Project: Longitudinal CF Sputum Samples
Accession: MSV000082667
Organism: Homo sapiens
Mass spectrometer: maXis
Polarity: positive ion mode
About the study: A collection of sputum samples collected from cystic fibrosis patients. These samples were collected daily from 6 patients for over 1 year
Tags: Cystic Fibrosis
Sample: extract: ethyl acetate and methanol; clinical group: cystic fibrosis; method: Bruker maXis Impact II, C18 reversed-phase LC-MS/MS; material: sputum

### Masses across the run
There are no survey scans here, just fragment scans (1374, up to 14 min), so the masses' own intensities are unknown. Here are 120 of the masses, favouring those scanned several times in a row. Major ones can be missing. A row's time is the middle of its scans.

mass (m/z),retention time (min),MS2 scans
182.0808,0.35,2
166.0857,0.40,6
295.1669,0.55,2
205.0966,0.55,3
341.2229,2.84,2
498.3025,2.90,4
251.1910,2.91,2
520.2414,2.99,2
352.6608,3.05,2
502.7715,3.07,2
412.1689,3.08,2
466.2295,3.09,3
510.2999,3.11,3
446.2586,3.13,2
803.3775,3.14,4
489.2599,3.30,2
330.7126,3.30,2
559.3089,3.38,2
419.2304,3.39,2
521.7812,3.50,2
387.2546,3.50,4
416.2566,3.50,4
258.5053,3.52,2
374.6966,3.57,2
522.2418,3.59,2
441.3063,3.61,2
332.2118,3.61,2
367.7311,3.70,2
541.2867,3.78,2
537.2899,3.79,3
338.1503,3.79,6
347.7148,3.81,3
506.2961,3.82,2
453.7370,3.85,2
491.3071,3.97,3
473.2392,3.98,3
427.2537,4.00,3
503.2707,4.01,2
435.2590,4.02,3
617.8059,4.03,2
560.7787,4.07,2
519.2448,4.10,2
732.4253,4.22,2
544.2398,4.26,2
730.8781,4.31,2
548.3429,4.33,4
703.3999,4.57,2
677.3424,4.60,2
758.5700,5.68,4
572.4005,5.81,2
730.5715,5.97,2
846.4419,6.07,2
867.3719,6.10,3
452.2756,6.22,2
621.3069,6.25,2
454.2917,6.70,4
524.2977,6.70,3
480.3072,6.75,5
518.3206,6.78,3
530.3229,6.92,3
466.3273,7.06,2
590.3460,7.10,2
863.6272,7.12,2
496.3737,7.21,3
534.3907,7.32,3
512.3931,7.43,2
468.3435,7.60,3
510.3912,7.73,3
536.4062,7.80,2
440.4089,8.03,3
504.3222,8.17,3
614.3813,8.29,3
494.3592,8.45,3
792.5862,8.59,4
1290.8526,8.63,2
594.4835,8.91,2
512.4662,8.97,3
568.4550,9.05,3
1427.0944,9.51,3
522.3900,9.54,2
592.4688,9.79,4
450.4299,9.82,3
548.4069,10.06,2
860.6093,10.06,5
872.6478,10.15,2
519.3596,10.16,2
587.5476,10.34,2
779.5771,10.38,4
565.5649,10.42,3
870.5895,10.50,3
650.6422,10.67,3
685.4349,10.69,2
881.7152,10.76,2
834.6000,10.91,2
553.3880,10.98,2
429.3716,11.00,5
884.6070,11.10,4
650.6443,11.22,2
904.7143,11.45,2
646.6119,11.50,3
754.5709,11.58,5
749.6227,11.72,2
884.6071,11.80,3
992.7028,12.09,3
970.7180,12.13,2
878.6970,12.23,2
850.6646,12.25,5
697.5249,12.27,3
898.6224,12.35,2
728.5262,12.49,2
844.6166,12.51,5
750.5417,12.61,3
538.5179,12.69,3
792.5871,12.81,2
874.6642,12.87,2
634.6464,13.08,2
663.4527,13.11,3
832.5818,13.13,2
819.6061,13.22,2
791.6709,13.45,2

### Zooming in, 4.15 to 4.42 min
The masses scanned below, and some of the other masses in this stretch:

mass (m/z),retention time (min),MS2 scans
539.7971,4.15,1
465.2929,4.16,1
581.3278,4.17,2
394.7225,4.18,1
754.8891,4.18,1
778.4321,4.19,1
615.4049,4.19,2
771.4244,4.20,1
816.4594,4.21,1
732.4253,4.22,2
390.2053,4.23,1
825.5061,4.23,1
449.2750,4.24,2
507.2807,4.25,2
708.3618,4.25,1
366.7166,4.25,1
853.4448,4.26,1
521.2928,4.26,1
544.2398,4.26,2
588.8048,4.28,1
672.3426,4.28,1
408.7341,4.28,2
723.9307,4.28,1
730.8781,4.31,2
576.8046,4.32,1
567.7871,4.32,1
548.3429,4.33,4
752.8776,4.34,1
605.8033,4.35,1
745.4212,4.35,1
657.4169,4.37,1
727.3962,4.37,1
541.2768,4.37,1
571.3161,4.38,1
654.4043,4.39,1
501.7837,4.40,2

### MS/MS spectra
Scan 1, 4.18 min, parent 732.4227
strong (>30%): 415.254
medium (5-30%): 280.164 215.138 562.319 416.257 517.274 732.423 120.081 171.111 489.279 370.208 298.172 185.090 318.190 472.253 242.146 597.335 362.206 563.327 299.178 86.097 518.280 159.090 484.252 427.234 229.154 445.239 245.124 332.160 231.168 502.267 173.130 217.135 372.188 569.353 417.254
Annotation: Low-mass fragments fit 120.081 C8H10N+, 86.097 C5H12N+. No confident formula. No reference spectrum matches.

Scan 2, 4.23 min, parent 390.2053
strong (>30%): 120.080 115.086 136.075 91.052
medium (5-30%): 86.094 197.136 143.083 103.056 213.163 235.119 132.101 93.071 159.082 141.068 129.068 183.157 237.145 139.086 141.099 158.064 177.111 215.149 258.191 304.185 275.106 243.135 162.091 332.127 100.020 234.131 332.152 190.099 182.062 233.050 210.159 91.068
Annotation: Ion formula probably C25H28NO3+. Much of the strong signal is not assigned to this ion.

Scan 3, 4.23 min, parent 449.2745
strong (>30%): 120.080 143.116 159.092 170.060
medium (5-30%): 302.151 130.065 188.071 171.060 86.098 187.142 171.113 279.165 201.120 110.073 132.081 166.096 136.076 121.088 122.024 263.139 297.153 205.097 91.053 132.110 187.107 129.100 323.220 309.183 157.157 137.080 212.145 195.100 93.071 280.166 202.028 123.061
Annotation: Ion formula probably C23H37N4O5+.
Peaks:
  120.080: C8H10N+
  121.088: C8H11N+•
  122.024: C6H4NO2+
  130.065: C9H8N+
  132.081: C9H10N+
  136.076: C8H10NO+
  137.080: C5H13O4+
  159.092: C10H11N2+
  170.060: C11H8NO+
  171.113: C8H15N2O2+
  187.107: C8H15N2O3+
  188.071: C11H10NO2+
  205.097: C11H13N2O2+
  263.139: C14H19N2O3+
  279.165: C10H23N4O5+
  302.151: C18H22O4+•
  309.183: C21H25O2+

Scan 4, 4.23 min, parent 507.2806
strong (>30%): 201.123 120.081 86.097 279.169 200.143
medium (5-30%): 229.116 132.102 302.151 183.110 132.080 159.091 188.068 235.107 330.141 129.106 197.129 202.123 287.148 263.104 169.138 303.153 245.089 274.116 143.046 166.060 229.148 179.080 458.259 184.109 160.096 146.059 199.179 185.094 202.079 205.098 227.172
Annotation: C25H39N4O7+; most likely C25H38N4O7 as [M+H]+. No structure assigned. Likely class: Polypeptides.
Peaks:
  86.097: C5H12N+
  120.081: C8H10N+
  132.080: C9H10N+
  132.102: C6H14NO2+
  143.046: C5H7N2O3+
  146.059: C9H8NO+
  159.091: C10H11N2+
  166.060: C7H8N3O2+
  179.080: C9H11N2O2+
  197.129: C10H17N2O2+
  200.143: C14H18N+
  201.123: C9H17N2O3+
  235.107: C12H15N2O3+
  245.089: C10H15NO6+•
  263.104: C16H13N3O+•
  274.116: C11H18N2O6+•
  279.169: C15H23N2O3+
  287.148: C14H23O6+
  302.151: C18H22O4+•
  330.141: C14H22N2O7+•
Possible structures for C25H38N4O7 [M+H]+ (probability):
  CC(C)CC(N)C(=O)NC(CC(=O)O)C(=O)NC(Cc1ccccc1)C(=O)NC(CC(C)C)C(=O)O (in silico): 0.06
  CCC(C)C(NC(=O)C(Cc1ccccc1)NC(=O)C(CC(=O)O)NC(=O)C(N)CC(C)C)C(=O)O (in silico): 0.04
  not listed: 0.90

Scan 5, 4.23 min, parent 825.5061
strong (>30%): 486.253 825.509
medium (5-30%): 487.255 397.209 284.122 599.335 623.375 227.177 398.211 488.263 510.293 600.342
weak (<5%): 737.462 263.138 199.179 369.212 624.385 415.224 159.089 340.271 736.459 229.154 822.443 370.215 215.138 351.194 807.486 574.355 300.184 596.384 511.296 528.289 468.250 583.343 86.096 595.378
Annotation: Ion formula probably C39H69N8O11+.
Peaks:
  263.138: C14H19N2O3+
  397.209: C19H25N8O2+
  488.263: C27H38NO7+
  599.335: C22H47N8O11+
  825.509: C39H69N8O11+ (precursor)

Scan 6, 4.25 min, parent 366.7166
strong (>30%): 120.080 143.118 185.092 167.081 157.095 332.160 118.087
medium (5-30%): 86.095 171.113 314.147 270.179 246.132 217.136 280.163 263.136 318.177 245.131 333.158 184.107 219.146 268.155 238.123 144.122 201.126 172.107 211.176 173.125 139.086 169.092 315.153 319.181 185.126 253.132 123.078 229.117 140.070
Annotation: Low-mass fragments fit 143.118 C7H15N2O+, 139.086 C7H11N2O+, 120.080 C8H10N+. No confident formula. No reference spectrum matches.

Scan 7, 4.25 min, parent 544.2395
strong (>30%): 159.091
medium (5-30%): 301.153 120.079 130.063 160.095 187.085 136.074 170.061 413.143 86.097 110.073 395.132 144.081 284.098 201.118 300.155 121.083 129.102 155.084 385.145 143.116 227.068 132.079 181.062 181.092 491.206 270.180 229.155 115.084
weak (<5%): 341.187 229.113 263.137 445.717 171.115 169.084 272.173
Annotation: C26H34N5O8+; most likely C26H33N5O8 as [M+H]+. No structure assigned.
Peaks:
  86.097: C5H12N+
  120.079: C8H10N+
  129.102: C6H13N2O+
  136.074: C6H8N4+•
  144.081: C10H10N+
  155.084: C12H11+
  159.091: C10H11N2+
  181.092: C4H13N4O4+
  187.085: C11H11N2O+
  229.113: C5H17N4O6+
  229.155: C11H21N2O3+
  270.180: C13H24N3O3+
  284.098: C10H14N5O5+
  300.155: C13H22N3O5+

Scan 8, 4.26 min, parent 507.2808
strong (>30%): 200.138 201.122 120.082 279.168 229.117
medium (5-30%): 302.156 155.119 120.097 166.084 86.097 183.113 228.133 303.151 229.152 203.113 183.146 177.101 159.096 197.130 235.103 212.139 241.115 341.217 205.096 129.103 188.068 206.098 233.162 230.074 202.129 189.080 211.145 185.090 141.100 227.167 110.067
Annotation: C25H39N4O7+; most likely C25H38N4O7 as [M+H]+. No structure assigned. Likely class: Polypeptides.
Peaks:
  86.097: C5H12N+
  166.084: C7H10N4O+•
  183.113: C9H15N2O2+
  200.138: C9H18N3O2+
  201.122: C9H17N2O3+
  203.113: C7H15N4O3+
  205.096: C11H13N2O2+
  212.139: C10H18N3O2+
  228.133: C10H18N3O3+
  229.117: C10H17N2O4+
  235.103: C7H15N4O5+
  341.217: C16H29N4O4+

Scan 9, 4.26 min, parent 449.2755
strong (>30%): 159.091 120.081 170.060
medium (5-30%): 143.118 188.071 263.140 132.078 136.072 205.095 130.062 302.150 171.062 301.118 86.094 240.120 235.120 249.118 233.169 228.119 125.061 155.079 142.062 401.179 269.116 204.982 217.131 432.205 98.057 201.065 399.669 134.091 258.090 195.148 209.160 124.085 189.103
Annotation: Ion formula probably C23H37N4O5+. A better scan would help confirm this.
Peaks:
  120.081: C8H10N+
  136.072: C3H10N3O3+
  143.118: C7H15N2O+
  159.091: C10H11N2+
  170.060: C11H8NO+
  188.071: C11H10NO2+
  189.103: C11H13N2O+
  201.065: C11H9N2O2+
  209.160: C7H21N4O3+
  249.118: C8H17N4O5+
  302.150: C18H22O4+•

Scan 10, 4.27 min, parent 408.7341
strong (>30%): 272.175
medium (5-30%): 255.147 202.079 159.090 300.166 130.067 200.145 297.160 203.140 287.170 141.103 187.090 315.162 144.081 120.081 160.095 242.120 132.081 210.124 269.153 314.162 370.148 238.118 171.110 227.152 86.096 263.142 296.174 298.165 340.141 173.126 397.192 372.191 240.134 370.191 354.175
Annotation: Low-mass fragments fit 132.081 C9H10N+, 120.081 C8H10N+, 86.096 C5H12N+. No confident formula. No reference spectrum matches.

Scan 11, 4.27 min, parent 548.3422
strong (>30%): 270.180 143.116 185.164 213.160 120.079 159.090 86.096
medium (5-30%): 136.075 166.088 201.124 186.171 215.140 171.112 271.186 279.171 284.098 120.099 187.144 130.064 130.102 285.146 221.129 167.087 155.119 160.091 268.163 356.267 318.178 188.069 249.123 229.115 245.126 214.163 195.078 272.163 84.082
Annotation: Ion formula probably C28H46N5O6+.
Peaks:
  86.096: C5H12N+
  136.075: C8H10NO+
  171.112: C8H15N2O2+
  185.164: C10H21N2O+
  187.144: C9H19N2O2+
  188.069: C9H8N4O+•
  195.078: C12H9N3+•
  201.124: C9H17N2O3+
  215.140: C13H17N3+•
  245.126: C12H15N5O+•
  249.123: C13H17N2O3+
  270.180: C13H24N3O3+
  284.098: C10H14N5O5+
  285.146: C16H19N3O2+•

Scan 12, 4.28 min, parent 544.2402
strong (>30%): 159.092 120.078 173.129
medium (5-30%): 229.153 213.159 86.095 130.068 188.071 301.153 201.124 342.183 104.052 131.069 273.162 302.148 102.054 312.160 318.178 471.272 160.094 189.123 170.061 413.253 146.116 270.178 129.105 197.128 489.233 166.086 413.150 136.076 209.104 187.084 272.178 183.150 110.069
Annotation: C26H34N5O8+; most likely C26H33N5O8 as [M+H]+. No structure assigned. A better scan would help confirm this.
Peaks:
  102.054: C4H8NO2+
  131.069: C6H11O3+
  136.076: C8H10NO+
  146.116: C7H16NO2+
  159.092: C10H11N2+
  166.086: C9H12NO2+
  173.129: C8H17N2O2+
  188.071: C11H10NO2+
  189.123: C8H17N2O3+
  197.128: C10H17N2O2+
  209.104: C9H13N4O2+
  213.159: C11H21N2O2+
  301.153: C17H21N2O3+
  302.148: C13H22N2O6+•
  312.160: C22H20N2+•
  413.150: C25H21N2O4+
  413.253: C23H33N4O3+
  489.233: C24H33N4O7+ (loss of C2HNO)

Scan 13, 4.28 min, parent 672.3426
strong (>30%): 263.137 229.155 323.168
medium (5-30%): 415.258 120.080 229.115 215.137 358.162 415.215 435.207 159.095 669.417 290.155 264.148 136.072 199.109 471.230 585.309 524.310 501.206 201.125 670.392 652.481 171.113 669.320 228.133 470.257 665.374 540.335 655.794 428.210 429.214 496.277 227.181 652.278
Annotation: Low-mass fragments fit 171.113 C8H15N2O2+, 120.080 C8H10N+. No confident formula. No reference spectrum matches.

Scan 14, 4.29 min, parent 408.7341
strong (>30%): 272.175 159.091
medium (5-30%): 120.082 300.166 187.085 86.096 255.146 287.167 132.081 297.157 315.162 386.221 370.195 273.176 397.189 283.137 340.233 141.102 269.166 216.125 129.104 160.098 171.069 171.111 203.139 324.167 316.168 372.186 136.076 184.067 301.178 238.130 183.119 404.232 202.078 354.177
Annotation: Low-mass fragments fit 159.091 C10H11N2+, 141.102 C7H13N2O+, 136.076 C8H10NO+, 86.096 C5H12N+. No confident formula. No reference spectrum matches.

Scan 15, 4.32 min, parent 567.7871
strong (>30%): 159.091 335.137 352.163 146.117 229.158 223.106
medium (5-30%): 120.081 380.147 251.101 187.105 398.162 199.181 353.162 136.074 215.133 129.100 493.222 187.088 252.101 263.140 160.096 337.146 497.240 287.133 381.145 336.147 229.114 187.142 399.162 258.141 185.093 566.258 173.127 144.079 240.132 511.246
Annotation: Low-mass fragments fit 159.091 C10H11N2+, 120.081 C8H10N+. No confident formula. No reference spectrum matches.

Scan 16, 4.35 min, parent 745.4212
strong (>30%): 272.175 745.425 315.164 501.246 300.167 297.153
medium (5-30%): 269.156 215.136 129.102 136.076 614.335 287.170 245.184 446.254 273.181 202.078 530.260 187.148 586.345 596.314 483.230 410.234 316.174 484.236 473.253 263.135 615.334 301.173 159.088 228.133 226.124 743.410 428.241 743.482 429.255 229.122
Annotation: Ion formula probably C36H57N8O9+. A better scan would help confirm this.
Peaks:
  129.102: C6H13N2O+
  136.076: C8H10NO+
  159.088: C5H11N4O2+
  187.148: C14H19+
  228.133: C10H18N3O3+
  229.122: C15H17O2+
  263.135: C10H15N8O+
  269.156: C7H21N6O5+
  272.175: C16H22N3O+
  287.170: C12H23N4O4+
  297.153: C12H25O8+
  300.167: C12H22N5O4+
  315.164: C12H27O9+
  316.174: C15H26NO6+
  410.234: C14H32N7O7+
  428.241: C25H34NO5+
  473.253: C27H37O7+
  483.230: C19H31N8O7+
  484.236: C19H32N8O7+•
  501.246: C28H37O8+
  530.260: C26H36N5O7+
  596.314: C27H44N6O9+•
  614.335: C26H46N8O9+•
  615.334: C30H45N7O7+•
  745.425: C36H57N8O9+ (precursor)

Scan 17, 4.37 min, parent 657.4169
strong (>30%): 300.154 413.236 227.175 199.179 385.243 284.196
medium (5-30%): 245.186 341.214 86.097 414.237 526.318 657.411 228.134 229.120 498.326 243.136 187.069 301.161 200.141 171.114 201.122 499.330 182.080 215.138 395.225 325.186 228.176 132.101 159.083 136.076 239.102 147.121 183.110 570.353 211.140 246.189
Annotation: C31H57N6O9+; most likely C31H56N6O9 as [M+H]+. No structure assigned.
Peaks:
  86.097: C5H12N+
  132.101: C6H14NO2+
  136.076: C8H10NO+
  182.080: C9H12NO3+
  187.069: C5H9N5O3+•
  199.179: C11H23N2O+
  211.140: C6H19N4O4+
  215.138: C10H19N2O3+
  227.175: C12H23N2O2+
  228.134: C10H18N3O3+
  229.120: C11H13N6+
  239.102: C11H15N2O4+
  245.186: C12H25N2O3+
  284.196: C14H26N3O3+
  300.154: C13H22N3O5+
  325.186: C15H25N4O4+
  341.214: C11H29N6O6+
  395.225: C18H35O9+
  498.326: C24H44N5O6+
  499.330: C21H47N4O9+
  657.411: C31H57N6O9+ (precursor)

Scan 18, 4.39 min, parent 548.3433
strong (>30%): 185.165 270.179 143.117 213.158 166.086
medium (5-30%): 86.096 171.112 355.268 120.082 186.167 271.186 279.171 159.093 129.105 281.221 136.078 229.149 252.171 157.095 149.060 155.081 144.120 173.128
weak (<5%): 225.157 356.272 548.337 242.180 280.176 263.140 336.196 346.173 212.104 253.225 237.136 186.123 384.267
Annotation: C28H46N5O6+; most likely C28H45N5O6 as [M+H]+. No structure assigned.

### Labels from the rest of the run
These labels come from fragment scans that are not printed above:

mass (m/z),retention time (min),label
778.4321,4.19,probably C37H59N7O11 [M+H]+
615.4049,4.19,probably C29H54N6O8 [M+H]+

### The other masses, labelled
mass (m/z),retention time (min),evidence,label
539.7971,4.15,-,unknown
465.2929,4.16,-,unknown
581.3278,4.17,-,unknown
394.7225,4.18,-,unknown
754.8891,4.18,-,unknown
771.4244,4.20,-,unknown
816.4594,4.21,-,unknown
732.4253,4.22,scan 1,unknown
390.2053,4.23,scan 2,tentatively C25H28NO3+ (the spectrum may be mixed)
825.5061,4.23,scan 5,tentatively C39H69N8O11+
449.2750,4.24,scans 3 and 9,tentatively C23H37N4O5+
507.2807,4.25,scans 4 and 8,probably C25H38N4O7 [M+H]+
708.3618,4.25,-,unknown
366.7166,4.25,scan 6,unknown
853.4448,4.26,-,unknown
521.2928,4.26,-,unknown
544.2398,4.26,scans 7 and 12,probably C26H33N5O8 [M+H]+
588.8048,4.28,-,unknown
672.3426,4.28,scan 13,unknown
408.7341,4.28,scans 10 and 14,unknown
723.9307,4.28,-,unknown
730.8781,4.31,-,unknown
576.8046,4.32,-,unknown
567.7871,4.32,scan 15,unknown
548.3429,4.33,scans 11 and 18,probably C28H45N5O6 [M+H]+
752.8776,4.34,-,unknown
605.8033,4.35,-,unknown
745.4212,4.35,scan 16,tentatively C36H57N8O9+
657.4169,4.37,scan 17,probably C31H56N6O9 [M+H]+
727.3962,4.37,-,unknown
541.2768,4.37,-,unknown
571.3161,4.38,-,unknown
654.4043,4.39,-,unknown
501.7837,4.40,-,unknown